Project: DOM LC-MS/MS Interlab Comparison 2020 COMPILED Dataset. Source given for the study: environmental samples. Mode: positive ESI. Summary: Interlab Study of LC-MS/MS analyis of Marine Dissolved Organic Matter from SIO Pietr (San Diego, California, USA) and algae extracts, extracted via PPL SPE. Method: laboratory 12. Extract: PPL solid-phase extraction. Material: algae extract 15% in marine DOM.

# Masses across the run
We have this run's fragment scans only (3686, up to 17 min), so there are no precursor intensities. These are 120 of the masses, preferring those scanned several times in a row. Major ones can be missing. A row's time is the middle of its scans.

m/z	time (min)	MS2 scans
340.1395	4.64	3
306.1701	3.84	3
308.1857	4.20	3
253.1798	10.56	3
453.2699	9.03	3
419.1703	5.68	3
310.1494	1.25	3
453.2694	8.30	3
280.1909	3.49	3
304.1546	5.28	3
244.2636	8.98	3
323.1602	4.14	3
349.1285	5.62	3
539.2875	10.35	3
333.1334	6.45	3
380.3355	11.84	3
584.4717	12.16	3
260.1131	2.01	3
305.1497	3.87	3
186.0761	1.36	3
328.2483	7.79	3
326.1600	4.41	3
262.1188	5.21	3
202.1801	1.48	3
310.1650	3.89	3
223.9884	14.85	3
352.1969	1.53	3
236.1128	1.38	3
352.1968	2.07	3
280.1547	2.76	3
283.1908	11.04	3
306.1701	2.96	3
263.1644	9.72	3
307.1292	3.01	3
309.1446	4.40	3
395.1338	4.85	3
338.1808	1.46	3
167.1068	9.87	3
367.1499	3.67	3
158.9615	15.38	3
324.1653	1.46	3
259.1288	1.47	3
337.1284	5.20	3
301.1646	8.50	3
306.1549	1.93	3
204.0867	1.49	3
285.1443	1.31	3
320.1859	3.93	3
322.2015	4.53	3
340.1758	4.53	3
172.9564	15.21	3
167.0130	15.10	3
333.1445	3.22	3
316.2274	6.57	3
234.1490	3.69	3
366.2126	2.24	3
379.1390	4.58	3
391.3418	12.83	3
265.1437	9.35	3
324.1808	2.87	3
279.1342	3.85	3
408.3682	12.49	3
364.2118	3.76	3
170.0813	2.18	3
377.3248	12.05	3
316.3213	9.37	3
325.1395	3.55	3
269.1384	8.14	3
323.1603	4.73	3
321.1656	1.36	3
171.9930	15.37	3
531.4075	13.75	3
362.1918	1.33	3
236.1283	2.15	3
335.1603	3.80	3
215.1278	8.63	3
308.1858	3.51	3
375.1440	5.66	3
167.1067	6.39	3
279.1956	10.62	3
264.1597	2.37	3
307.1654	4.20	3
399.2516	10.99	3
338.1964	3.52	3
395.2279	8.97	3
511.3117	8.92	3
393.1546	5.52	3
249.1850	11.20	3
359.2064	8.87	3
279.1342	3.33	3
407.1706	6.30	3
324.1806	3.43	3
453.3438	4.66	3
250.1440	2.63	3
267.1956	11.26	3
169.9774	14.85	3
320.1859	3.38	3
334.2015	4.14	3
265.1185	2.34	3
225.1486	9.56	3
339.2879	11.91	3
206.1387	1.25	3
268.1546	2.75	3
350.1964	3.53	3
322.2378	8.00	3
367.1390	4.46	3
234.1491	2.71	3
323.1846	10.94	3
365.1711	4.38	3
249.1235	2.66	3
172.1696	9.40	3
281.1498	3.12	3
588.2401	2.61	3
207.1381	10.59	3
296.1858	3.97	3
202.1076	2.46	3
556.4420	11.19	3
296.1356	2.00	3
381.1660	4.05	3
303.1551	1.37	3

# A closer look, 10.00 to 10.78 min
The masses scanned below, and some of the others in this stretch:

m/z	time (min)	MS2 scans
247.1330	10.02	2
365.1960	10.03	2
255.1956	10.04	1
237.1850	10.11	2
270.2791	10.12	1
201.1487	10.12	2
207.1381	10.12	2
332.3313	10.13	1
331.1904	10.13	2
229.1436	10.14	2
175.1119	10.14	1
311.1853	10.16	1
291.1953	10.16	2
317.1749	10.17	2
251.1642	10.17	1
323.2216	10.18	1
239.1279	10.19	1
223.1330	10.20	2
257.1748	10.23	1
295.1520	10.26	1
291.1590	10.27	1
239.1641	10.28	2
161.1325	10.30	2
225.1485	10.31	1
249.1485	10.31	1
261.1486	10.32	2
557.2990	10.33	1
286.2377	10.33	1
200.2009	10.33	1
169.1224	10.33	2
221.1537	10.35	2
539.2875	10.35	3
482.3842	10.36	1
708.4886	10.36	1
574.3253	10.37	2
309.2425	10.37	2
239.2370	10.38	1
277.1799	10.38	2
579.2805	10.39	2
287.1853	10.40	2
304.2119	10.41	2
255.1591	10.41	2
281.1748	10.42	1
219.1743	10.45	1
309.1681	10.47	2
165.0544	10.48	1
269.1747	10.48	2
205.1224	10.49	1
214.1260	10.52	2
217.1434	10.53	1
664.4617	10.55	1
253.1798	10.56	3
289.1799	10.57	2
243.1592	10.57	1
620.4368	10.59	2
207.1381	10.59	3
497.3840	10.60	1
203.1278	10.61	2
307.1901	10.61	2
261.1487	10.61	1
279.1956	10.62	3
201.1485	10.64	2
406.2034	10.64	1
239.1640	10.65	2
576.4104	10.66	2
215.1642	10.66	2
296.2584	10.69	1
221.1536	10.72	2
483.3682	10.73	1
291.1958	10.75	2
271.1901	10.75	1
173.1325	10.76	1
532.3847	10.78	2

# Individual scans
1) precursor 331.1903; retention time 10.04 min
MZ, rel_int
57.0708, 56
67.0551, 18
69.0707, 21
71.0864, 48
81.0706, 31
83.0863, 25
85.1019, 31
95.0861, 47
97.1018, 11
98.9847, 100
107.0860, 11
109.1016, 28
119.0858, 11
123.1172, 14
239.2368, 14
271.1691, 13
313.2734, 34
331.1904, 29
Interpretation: Composition C20H27O4+; not identified further.
Peaks: 57.0708: C4H9+; 67.0551: C5H7+; 69.0707: C5H9+; 71.0864: C5H11+; 81.0706: C6H9+; 83.0863: C6H11+; 85.1019: C6H13+; 95.0861: C7H11+; 97.1018: C7H13+; 107.0860: C8H11+; 109.1016: C8H13+; 119.0858: C9H11+; 123.1172: C9H15+; 271.1691: C18H23O2+; 331.1904: C20H27O4+ (precursor)

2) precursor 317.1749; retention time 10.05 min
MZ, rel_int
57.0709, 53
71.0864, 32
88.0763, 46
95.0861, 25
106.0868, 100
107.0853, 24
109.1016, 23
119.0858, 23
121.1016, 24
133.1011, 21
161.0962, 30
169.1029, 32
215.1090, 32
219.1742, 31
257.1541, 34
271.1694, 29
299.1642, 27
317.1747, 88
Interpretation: Precursor loses H2O to 299.1642, CH2O2 to 271.1694, C2H4O2 to 257.1541. By mass alone: 119.0858 C9H11+, 109.1016 C8H13+, 107.0853 C8H11+, 106.0868 C4H12NO2+, 95.0861 C7H11+, 88.0763 C4H10NO+, 71.0864 C5H11+. No formula scored well. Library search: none.

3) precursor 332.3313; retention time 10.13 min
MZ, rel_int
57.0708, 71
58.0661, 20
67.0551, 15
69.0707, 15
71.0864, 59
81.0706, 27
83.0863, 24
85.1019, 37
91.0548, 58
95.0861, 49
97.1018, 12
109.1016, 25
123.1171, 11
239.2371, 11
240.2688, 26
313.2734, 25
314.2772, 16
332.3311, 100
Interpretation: [M]+ of C23H42N; probably Benzyl-dimethyl-tetradecylammonium, CCCCCCCCCCCCCC[N+](C)(C)Cc1ccccc1 or a near isomer. Likely class: Benzene and substituted derivatives.
Peaks: 57.0708: C4H9+; 58.0661: C3H8N+; 67.0551: C5H7+; 69.0707: C5H9+; 71.0864: C5H11+; 81.0706: C6H9+; 83.0863: C6H11+; 85.1019: C6H13+; 91.0548: C7H7+; 95.0861: C7H11+; 97.1018: C7H13+; 109.1016: C8H13+; 123.1171: C9H15+; 240.2688: C16H34N+; 332.3311: C23H42N+ (precursor)

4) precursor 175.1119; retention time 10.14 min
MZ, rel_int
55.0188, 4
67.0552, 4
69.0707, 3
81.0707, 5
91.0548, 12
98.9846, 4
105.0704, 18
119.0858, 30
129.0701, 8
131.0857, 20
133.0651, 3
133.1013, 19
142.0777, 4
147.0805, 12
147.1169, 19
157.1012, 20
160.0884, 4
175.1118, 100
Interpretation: Composition C12H15O+; not identified further.
Peaks: 55.0188: C3H3O+; 67.0552: C5H7+; 69.0707: C5H9+; 81.0707: C6H9+; 91.0548: C7H7+; 105.0704: C8H9+; 119.0858: C9H11+; 129.0701: C10H9+; 131.0857: C10H11+; 133.0651: C9H9O+; 142.0777: C11H10+•; 147.0805: C10H11O+; 147.1169: C11H15+; 157.1012: C12H13+; 160.0884: C11H12O+•; 175.1118: C12H15O+ (precursor)

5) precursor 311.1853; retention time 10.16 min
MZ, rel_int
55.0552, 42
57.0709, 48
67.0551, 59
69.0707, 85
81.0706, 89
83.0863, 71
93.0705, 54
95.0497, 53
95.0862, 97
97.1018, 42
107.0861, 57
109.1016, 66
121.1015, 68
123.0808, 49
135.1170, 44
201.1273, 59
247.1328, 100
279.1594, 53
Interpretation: Composition C17H27O5+; not identified further.
Peaks: 55.0552: C4H7+; 57.0709: C4H9+; 67.0551: C5H7+; 69.0707: C5H9+; 81.0706: C6H9+; 83.0863: C6H11+; 93.0705: C7H9+; 95.0497: C6H7O+; 95.0862: C7H11+; 97.1018: C7H13+; 107.0861: C8H11+; 109.1016: C8H13+; 135.1170: C10H15+; 201.1273: C14H17O+; 247.1328: C15H19O3+; 279.1594: C16H23O4+

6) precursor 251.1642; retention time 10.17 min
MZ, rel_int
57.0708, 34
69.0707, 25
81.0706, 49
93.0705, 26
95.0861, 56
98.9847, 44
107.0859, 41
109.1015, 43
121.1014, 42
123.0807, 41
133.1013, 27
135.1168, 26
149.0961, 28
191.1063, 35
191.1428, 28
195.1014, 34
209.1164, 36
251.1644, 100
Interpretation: Composition C15H23O3+; not identified further.
Peaks: 57.0708: C4H9+; 69.0707: C5H9+; 81.0706: C6H9+; 93.0705: C7H9+; 95.0861: C7H11+; 107.0859: C8H11+; 109.1015: C8H13+; 135.1168: C10H15+; 149.0961: C10H13O+; 191.1063: C12H15O2+; 191.1428: C13H19O+; 195.1014: C11H15O3+; 251.1644: C15H23O3+ (precursor)

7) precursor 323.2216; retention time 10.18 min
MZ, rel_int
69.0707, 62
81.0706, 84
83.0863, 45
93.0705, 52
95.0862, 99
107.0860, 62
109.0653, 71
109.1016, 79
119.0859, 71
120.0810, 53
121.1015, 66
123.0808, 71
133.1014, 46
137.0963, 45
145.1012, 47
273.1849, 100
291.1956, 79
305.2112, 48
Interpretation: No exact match. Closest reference: FA 18:3;O2 ([M+H-H2O]+ 293.2111), shifted by +30.0106 (+CH2O). Ion formula C19H31O4+. The formula is firmer than the structure.
Peaks: 69.0707: C5H9+; 81.0706: C6H9+; 83.0863: C6H11+; 93.0705: C7H9+; 95.0862: C7H11+; 107.0860: C8H11+; 109.0653: C7H9O+; 109.1016: C8H13+; 119.0859: C9H11+; 137.0963: C9H13O+; 145.1012: C11H13+; 305.2112: C19H29O3+

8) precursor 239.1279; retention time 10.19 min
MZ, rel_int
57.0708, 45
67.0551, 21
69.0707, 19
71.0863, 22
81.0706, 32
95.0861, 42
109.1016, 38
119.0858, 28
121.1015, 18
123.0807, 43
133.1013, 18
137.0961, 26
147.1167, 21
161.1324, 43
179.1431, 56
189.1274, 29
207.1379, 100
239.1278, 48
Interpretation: Composition C13H19O4+; not identified further.
Peaks: 57.0708: C4H9+; 67.0551: C5H7+; 69.0707: C5H9+; 71.0863: C5H11+; 81.0706: C6H9+; 95.0861: C7H11+; 109.1016: C8H13+; 119.0858: C9H11+; 137.0961: C9H13O+; 147.1167: C11H15+; 161.1324: C12H17+; 239.1278: C13H19O4+ (precursor)

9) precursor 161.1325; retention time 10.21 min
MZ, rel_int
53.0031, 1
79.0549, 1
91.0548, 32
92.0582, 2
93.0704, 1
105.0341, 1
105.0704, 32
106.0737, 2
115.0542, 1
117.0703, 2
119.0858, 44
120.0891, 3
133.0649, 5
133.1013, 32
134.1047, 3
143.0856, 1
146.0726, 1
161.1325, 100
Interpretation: Composition C12H17+; not identified further.
Peaks: 91.0548: C7H7+; 105.0704: C8H9+; 119.0858: C9H11+; 161.1325: C12H17+ (precursor)

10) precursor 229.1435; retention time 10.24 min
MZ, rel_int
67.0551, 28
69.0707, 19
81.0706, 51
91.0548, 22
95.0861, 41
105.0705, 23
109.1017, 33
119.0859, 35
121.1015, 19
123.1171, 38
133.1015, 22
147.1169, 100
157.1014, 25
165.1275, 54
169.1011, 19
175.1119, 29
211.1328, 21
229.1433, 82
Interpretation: Likely the lipid FA 12:2;O2 (C12H20O4, [M+H]+).
Peaks: 67.0551: C5H7+; 69.0707: C5H9+; 81.0706: C6H9+; 91.0548: C7H7+; 95.0861: C7H11+; 105.0705: C8H9+; 109.1017: C8H13+; 119.0859: C9H11+; 123.1171: C9H15+; 147.1169: C11H15+; 157.1014: C12H13+; 165.1275: C11H17O+; 175.1119: C12H15O+; 211.1328: C12H19O3+; 229.1433: C12H21O4+ (precursor)

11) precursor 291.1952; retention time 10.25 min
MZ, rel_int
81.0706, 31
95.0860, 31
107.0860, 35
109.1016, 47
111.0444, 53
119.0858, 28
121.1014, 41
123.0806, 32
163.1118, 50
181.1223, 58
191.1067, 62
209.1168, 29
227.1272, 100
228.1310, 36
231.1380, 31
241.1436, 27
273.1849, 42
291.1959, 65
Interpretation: Tentative composition C18H27O3+.
Peaks: 81.0706: C6H9+; 95.0860: C7H11+; 107.0860: C8H11+; 109.1016: C8H13+; 111.0444: C6H7O2+; 119.0858: C9H11+; 163.1118: C11H15O+; 181.1223: C11H17O2+; 191.1067: C12H15O2+; 231.1380: C15H19O2+; 273.1849: C18H25O2+; 291.1959: C18H27O3+ (precursor)

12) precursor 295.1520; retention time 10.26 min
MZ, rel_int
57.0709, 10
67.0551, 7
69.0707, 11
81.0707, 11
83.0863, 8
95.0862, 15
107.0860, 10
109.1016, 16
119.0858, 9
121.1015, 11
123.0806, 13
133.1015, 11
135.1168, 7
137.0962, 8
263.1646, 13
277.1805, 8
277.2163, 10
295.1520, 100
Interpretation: Composition C14H24NaO5+; not identified further. This ion alone may not settle the call.
Peaks: 57.0709: C4H9+; 67.0551: C5H7+; 69.0707: C5H9+; 81.0707: C6H9+; 83.0863: C6H11+; 95.0862: C7H11+; 107.0860: C8H11+; 109.1016: C8H13+; 119.0858: C9H11+; 135.1168: C10H15+; 137.0962: C9H13O+; 295.1520: C14H24NaO5+ (precursor)

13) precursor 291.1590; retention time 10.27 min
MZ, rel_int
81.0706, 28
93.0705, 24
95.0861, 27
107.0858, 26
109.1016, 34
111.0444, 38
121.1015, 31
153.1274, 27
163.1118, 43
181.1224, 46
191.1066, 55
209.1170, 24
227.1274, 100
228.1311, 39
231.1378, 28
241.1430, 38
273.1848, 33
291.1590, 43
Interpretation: Composition C17H23O4+; not identified further.
Peaks: 81.0706: C6H9+; 93.0705: C7H9+; 95.0861: C7H11+; 107.0858: C8H11+; 109.1016: C8H13+; 111.0444: C6H7O2+; 153.1274: C10H17O+; 163.1118: C11H15O+; 181.1224: C11H17O2+; 191.1066: C12H15O2+; 209.1170: C12H17O3+; 231.1378: C15H19O2+; 291.1590: C17H23O4+ (precursor)

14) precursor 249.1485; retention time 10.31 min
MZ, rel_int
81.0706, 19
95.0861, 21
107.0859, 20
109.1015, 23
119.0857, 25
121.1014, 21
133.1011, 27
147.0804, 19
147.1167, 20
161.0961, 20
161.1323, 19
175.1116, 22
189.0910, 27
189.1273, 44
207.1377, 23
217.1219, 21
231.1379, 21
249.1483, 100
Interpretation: Level 3: related to the [M+H-H2O]+ ion of Walleminone, C=C1CC(O)C(O)C(C)C(=O)CC2C1CC2(C)C, with +O -H2 (+13.9793 Da). Ion formula C15H21O3+. The formula is firmer than the structure.
Peaks: 81.0706: C6H9+; 95.0861: C7H11+; 107.0859: C8H11+; 109.1015: C8H13+; 119.0857: C9H11+; 147.0804: C10H11O+; 147.1167: C11H15+; 161.0961: C11H13O+; 161.1323: C12H17+; 175.1116: C12H15O+; 189.0910: C12H13O2+; 189.1273: C13H17O+; 231.1379: C15H19O2+; 249.1483: C15H21O3+ (precursor)

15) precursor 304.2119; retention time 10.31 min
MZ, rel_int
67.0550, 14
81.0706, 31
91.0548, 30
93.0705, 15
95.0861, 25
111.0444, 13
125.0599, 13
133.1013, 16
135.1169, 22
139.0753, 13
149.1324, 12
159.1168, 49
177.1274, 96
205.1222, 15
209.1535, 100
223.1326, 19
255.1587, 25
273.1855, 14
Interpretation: Likely formula C15H26O5 ([M+NH4]+, ion C15H30NO5+).
Peaks: 67.0550: C5H7+; 81.0706: C6H9+; 91.0548: C7H7+; 93.0705: C7H9+; 95.0861: C7H11+; 111.0444: C6H7O2+; 125.0599: C7H9O2+; 135.1169: C10H15+; 139.0753: C8H11O2+; 149.1324: C11H17+; 159.1168: C12H15+; 177.1274: C12H17O+; 205.1222: C13H17O2+; 209.1535: C13H21O2+

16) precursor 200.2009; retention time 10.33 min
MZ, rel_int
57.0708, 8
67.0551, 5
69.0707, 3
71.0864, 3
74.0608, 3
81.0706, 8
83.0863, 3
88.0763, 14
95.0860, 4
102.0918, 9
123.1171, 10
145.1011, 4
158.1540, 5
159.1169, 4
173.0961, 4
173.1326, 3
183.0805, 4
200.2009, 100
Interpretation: Likely formula C12H25NO ([M+H]+, ion C12H26NO+).
Peaks: 57.0708: C4H9+; 67.0551: C5H7+; 69.0707: C5H9+; 71.0864: C5H11+; 74.0608: C3H8NO+; 81.0706: C6H9+; 83.0863: C6H11+; 88.0763: C4H10NO+; 95.0860: C7H11+; 102.0918: C5H12NO+; 123.1171: C9H15+; 158.1540: C9H20NO+; 200.2009: C12H26NO+ (precursor)

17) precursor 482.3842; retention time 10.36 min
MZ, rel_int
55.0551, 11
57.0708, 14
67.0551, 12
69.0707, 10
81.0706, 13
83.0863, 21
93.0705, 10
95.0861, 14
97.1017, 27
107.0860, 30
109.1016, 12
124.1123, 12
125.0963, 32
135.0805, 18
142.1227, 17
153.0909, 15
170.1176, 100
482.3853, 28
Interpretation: Composition C28H52NO5+; not identified further. This ion alone may not settle the call.
Peaks: 55.0551: C4H7+; 57.0708: C4H9+; 67.0551: C5H7+; 69.0707: C5H9+; 81.0706: C6H9+; 83.0863: C6H11+; 93.0705: C7H9+; 95.0861: C7H11+; 97.1017: C7H13+; 107.0860: C8H11+; 109.1016: C8H13+; 124.1123: C8H14N+; 125.0963: C8H13O+; 135.0805: C9H11O+; 142.1227: C8H16NO+; 153.0909: C9H13O2+; 170.1176: C9H16NO2+; 482.3853: C28H52NO5+ (precursor)

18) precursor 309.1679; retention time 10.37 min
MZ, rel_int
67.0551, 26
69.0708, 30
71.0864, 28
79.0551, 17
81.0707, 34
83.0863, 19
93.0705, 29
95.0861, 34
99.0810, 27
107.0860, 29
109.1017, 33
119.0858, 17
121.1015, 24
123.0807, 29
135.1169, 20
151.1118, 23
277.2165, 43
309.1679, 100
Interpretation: Elutes with scan 15, and together they fit one molecule, C15H26O5, as [M+NH4]+ there and [M+Na]+ here. So this ion is probably C15H26NaO5+.
Peaks: 67.0551: C5H7+; 69.0708: C5H9+; 71.0864: C5H11+; 79.0551: C6H7+; 81.0707: C6H9+; 83.0863: C6H11+; 93.0705: C7H9+; 95.0861: C7H11+; 99.0810: C6H11O+; 107.0860: C8H11+; 109.1017: C8H13+; 119.0858: C9H11+; 135.1169: C10H15+; 151.1118: C10H15O+; 309.1679: C15H26NaO5+ (precursor)

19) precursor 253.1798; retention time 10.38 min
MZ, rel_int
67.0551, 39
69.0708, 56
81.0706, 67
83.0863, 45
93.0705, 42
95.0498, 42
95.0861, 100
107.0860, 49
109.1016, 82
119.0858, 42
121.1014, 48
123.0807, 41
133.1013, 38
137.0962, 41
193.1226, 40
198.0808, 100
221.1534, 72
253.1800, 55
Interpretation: Composition C15H25O3+; not identified further.
Peaks: 67.0551: C5H7+; 69.0708: C5H9+; 81.0706: C6H9+; 83.0863: C6H11+; 93.0705: C7H9+; 95.0498: C6H7O+; 95.0861: C7H11+; 107.0860: C8H11+; 109.1016: C8H13+; 119.0858: C9H11+; 137.0962: C9H13O+; 193.1226: C12H17O2+; 221.1534: C14H21O2+; 253.1800: C15H25O3+ (precursor)

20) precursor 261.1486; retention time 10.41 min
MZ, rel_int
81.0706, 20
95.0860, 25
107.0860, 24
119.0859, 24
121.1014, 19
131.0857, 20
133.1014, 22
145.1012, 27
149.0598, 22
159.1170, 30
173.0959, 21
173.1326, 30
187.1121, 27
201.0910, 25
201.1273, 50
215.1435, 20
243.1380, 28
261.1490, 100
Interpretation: Composition C16H21O3+; not identified further.
Peaks: 81.0706: C6H9+; 95.0860: C7H11+; 107.0860: C8H11+; 119.0859: C9H11+; 131.0857: C10H11+; 145.1012: C11H13+; 149.0598: C9H9O2+; 159.1170: C12H15+; 173.0959: C12H13O+; 173.1326: C13H17+; 187.1121: C13H15O+; 201.0910: C13H13O2+; 201.1273: C14H17O+; 215.1435: C15H19O+; 243.1380: C16H19O2+; 261.1490: C16H21O3+ (precursor)

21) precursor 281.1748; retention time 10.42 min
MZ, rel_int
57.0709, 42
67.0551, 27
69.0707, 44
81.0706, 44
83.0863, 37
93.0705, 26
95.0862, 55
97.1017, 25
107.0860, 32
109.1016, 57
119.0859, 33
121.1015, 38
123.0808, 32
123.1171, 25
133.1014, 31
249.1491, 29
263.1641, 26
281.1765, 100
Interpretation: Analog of Walleminone (C=C1CC(O)C(O)C(C)C(=O)CC2C1CC2(C)C); mass difference +27.9949, +CO. Likely C16H24O4, observed as [M+H]+. The formula is firmer than the structure.
Peaks: 57.0709: C4H9+; 67.0551: C5H7+; 69.0707: C5H9+; 81.0706: C6H9+; 83.0863: C6H11+; 93.0705: C7H9+; 95.0862: C7H11+; 107.0860: C8H11+; 109.1016: C8H13+; 119.0859: C9H11+; 123.1171: C9H15+; 263.1641: C16H23O3+; 281.1765: C16H25O4+ (precursor)

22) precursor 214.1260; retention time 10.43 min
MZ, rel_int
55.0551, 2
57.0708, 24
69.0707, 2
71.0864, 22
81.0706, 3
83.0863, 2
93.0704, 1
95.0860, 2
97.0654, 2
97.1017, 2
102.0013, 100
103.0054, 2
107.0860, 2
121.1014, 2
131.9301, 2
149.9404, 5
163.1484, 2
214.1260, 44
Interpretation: Octhilinone, CCCCCCCCn1sccc1=O or a close isomer (C11H19NOS, [M+H]+).
Peaks: 57.0708: C4H9+; 71.0864: C5H11+; 102.0013: C3H4NOS+; 214.1260: C11H20NOS+ (precursor)
Candidates for C11H19NOS [M+H]+, with the chance of each: Octhilinone, CCCCCCCCn1sccc1=O 0.47; none of these 0.53

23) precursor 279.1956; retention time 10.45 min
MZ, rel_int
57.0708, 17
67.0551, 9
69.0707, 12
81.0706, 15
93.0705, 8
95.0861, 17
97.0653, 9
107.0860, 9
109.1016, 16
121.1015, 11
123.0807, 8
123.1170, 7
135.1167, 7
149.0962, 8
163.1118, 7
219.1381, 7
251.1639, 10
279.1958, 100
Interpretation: Composition C17H27O3+; not identified further.
Peaks: 57.0708: C4H9+; 67.0551: C5H7+; 69.0707: C5H9+; 81.0706: C6H9+; 93.0705: C7H9+; 95.0861: C7H11+; 97.0653: C6H9O+; 107.0860: C8H11+; 109.1016: C8H13+; 123.1170: C9H15+; 135.1167: C10H15+; 149.0962: C10H13O+; 163.1118: C11H15O+; 219.1381: C14H19O2+; 279.1958: C17H27O3+ (precursor)

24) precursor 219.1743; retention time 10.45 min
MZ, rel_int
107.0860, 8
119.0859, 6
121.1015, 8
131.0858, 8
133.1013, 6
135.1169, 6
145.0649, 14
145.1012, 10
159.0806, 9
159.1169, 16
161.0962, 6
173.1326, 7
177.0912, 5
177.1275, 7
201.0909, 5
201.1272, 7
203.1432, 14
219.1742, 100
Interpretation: Composition C15H23O+; not identified further.
Peaks: 107.0860: C8H11+; 119.0859: C9H11+; 131.0858: C10H11+; 135.1169: C10H15+; 145.1012: C11H13+; 159.1169: C12H15+; 161.0962: C11H13O+; 173.1326: C13H17+; 177.1275: C12H17O+; 203.1432: C14H19O+; 219.1742: C15H23O+ (precursor)

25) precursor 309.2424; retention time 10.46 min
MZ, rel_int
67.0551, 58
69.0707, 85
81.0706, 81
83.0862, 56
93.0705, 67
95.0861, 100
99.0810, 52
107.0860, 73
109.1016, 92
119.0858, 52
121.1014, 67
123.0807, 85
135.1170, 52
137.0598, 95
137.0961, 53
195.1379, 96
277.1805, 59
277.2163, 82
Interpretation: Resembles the [M+H]+ spectrum of FA 18:3;O (m/z 295.2268); the precursor differs by +CH2. Likely C19H32O3, observed as [M+H]+. Treat the relationship as a lead only.
Peaks: 67.0551: C5H7+; 69.0707: C5H9+; 81.0706: C6H9+; 83.0862: C6H11+; 93.0705: C7H9+; 95.0861: C7H11+; 99.0810: C6H11O+; 107.0860: C8H11+; 109.1016: C8H13+; 119.0858: C9H11+; 135.1170: C10H15+; 137.0961: C9H13O+; 277.2163: C18H29O2+

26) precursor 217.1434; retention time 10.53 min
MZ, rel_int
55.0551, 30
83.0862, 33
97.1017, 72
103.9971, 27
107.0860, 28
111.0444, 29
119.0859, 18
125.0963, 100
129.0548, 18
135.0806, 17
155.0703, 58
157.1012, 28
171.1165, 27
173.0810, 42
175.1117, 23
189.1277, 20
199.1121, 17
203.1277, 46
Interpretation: Likely formula C11H20O4 ([M+H]+, ion C11H21O4+).
Peaks: 55.0551: C4H7+; 83.0862: C6H11+; 97.1017: C7H13+; 107.0860: C8H11+; 111.0444: C6H7O2+; 119.0859: C9H11+; 125.0963: C8H13O+; 129.0548: C6H9O3+; 135.0806: C9H11O+; 155.0703: C8H11O3+; 173.0810: C8H13O4+; 203.1277: C10H19O4+

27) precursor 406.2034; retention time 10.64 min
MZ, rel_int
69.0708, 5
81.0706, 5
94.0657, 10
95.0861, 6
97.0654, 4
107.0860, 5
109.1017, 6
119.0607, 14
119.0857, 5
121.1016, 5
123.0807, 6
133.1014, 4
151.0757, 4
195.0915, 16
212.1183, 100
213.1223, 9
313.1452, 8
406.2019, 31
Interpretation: Composition C26H24N5+; not identified further.
Peaks: 69.0708: C5H9+; 81.0706: C6H9+; 94.0657: C6H8N+; 95.0861: C7H11+; 107.0860: C8H11+; 109.1017: C8H13+; 119.0607: C7H7N2+; 119.0857: C9H11+; 195.0915: C13H11N2+; 212.1183: C13H14N3+; 313.1452: C20H17N4+; 406.2019: C26H24N5+ (precursor)

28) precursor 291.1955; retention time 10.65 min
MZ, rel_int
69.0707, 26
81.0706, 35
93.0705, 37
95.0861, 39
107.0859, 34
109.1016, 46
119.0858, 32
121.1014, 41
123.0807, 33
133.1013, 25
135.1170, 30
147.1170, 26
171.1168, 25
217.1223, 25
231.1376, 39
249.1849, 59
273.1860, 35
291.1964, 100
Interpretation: Composition C18H27O3+; not identified further.
Peaks: 69.0707: C5H9+; 81.0706: C6H9+; 93.0705: C7H9+; 95.0861: C7H11+; 107.0859: C8H11+; 109.1016: C8H13+; 119.0858: C9H11+; 135.1170: C10H15+; 147.1170: C11H15+; 171.1168: C13H15+; 217.1223: C14H17O2+; 249.1849: C16H25O2+; 273.1860: C18H25O2+; 291.1964: C18H27O3+ (precursor)

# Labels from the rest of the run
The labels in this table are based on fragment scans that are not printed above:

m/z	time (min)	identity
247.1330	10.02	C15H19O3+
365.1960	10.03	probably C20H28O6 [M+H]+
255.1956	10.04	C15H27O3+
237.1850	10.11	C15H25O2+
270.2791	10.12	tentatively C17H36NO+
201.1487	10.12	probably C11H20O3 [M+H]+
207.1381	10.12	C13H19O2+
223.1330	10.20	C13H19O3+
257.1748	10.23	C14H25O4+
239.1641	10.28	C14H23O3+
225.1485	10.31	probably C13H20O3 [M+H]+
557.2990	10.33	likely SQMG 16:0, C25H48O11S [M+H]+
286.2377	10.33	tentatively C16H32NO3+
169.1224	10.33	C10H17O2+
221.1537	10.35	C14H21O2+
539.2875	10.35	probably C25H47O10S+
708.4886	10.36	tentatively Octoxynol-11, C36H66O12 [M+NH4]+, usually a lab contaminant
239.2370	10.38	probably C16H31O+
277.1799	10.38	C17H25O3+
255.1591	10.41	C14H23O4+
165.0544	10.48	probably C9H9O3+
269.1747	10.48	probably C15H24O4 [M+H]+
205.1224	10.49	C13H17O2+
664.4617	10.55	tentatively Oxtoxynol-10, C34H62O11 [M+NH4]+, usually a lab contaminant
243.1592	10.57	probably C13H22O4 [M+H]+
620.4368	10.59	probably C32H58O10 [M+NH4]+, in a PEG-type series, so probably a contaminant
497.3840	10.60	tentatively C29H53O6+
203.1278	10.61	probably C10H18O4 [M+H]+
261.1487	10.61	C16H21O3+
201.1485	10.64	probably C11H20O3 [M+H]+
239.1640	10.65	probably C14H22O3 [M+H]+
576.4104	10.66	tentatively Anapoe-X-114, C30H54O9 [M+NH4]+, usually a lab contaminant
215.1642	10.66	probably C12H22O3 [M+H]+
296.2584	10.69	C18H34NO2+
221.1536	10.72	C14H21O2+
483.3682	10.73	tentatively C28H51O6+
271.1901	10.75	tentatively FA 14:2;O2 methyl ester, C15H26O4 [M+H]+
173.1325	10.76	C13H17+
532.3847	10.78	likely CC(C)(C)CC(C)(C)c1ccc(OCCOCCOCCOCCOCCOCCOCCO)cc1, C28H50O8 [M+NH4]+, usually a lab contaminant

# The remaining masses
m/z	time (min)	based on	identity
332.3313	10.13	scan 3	likely Benzyl-dimethyl-tetradecylammonium or an isomer, C23H42N [M]+, usually a lab contaminant
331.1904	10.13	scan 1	C20H27O4+
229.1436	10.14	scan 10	likely FA 12:2;O2, C12H20O4 [M+H]+
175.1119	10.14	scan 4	C12H15O+
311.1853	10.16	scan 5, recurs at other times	C17H27O5+ (perhaps background, or a peak's tail)
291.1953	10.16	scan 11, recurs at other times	tentatively C18H27O3+ (perhaps background, or a peak's tail)
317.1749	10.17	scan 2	unlabelled
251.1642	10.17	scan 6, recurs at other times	C15H23O3+ (perhaps background, or a peak's tail)
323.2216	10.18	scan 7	C19H31O4+
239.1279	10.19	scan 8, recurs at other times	C13H19O4+ (perhaps background, or a peak's tail)
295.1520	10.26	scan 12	probably C14H24NaO5+
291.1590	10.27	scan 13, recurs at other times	C17H23O4+ (perhaps background, or a peak's tail)
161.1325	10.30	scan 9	C12H17+
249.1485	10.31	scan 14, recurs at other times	C15H21O3+ (perhaps background, or a peak's tail)
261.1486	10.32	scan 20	C16H21O3+
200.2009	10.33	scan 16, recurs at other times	probably C12H25NO [M+H]+ (perhaps background, or a peak's tail)
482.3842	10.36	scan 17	probably C28H52NO5+
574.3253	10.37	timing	probably [M+NH4]+ of the molecule that gives 557.2990 (likely SQMG 16:0)
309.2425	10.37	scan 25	probably C19H32O3 [M+H]+
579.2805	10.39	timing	probably [M+Na]+ of the molecule that gives 557.2990 (likely SQMG 16:0)
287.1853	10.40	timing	probably [M+H]+ of the molecule that gives 304.2119 (C15H26O5)
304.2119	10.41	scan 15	probably C15H26O5 [M+NH4]+
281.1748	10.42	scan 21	probably C16H24O4 [M+H]+
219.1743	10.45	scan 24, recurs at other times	C15H23O+ (perhaps background, or a peak's tail)
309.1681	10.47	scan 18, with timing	probably [M+Na]+ of the molecule that gives 304.2119 (C15H26O5)
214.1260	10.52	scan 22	Octhilinone or an isomer, C11H19NOS [M+H]+, usually a lab contaminant
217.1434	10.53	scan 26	probably C11H20O4 [M+H]+
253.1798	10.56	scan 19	C15H25O3+
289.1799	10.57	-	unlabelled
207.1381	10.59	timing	probably [M+H-2H2O]+ of the molecule that gives 243.1592 (C13H22O4)
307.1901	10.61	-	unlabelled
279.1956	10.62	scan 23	C17H27O3+
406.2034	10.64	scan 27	C26H24N5+
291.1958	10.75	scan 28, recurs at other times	C18H27O3+ (perhaps background, or a peak's tail)

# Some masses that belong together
- At 10.33 min, 3 masses probably come from one molecule, likely SQMG 16:0 (C25H48O11S): 557.2990 [M+H]+, 579.2805 [M+Na]+ and 574.3253 [M+NH4]+.
- At 10.41 min, 3 masses probably come from one molecule, C15H26O5: 304.2119 [M+NH4]+, 287.1853 [M+H]+ and 309.1681 [M+Na]+.
- At 10.57 min, 2 masses probably come from one molecule, C13H22O4: 243.1592 [M+H]+ and 207.1381 [M+H-2H2O]+.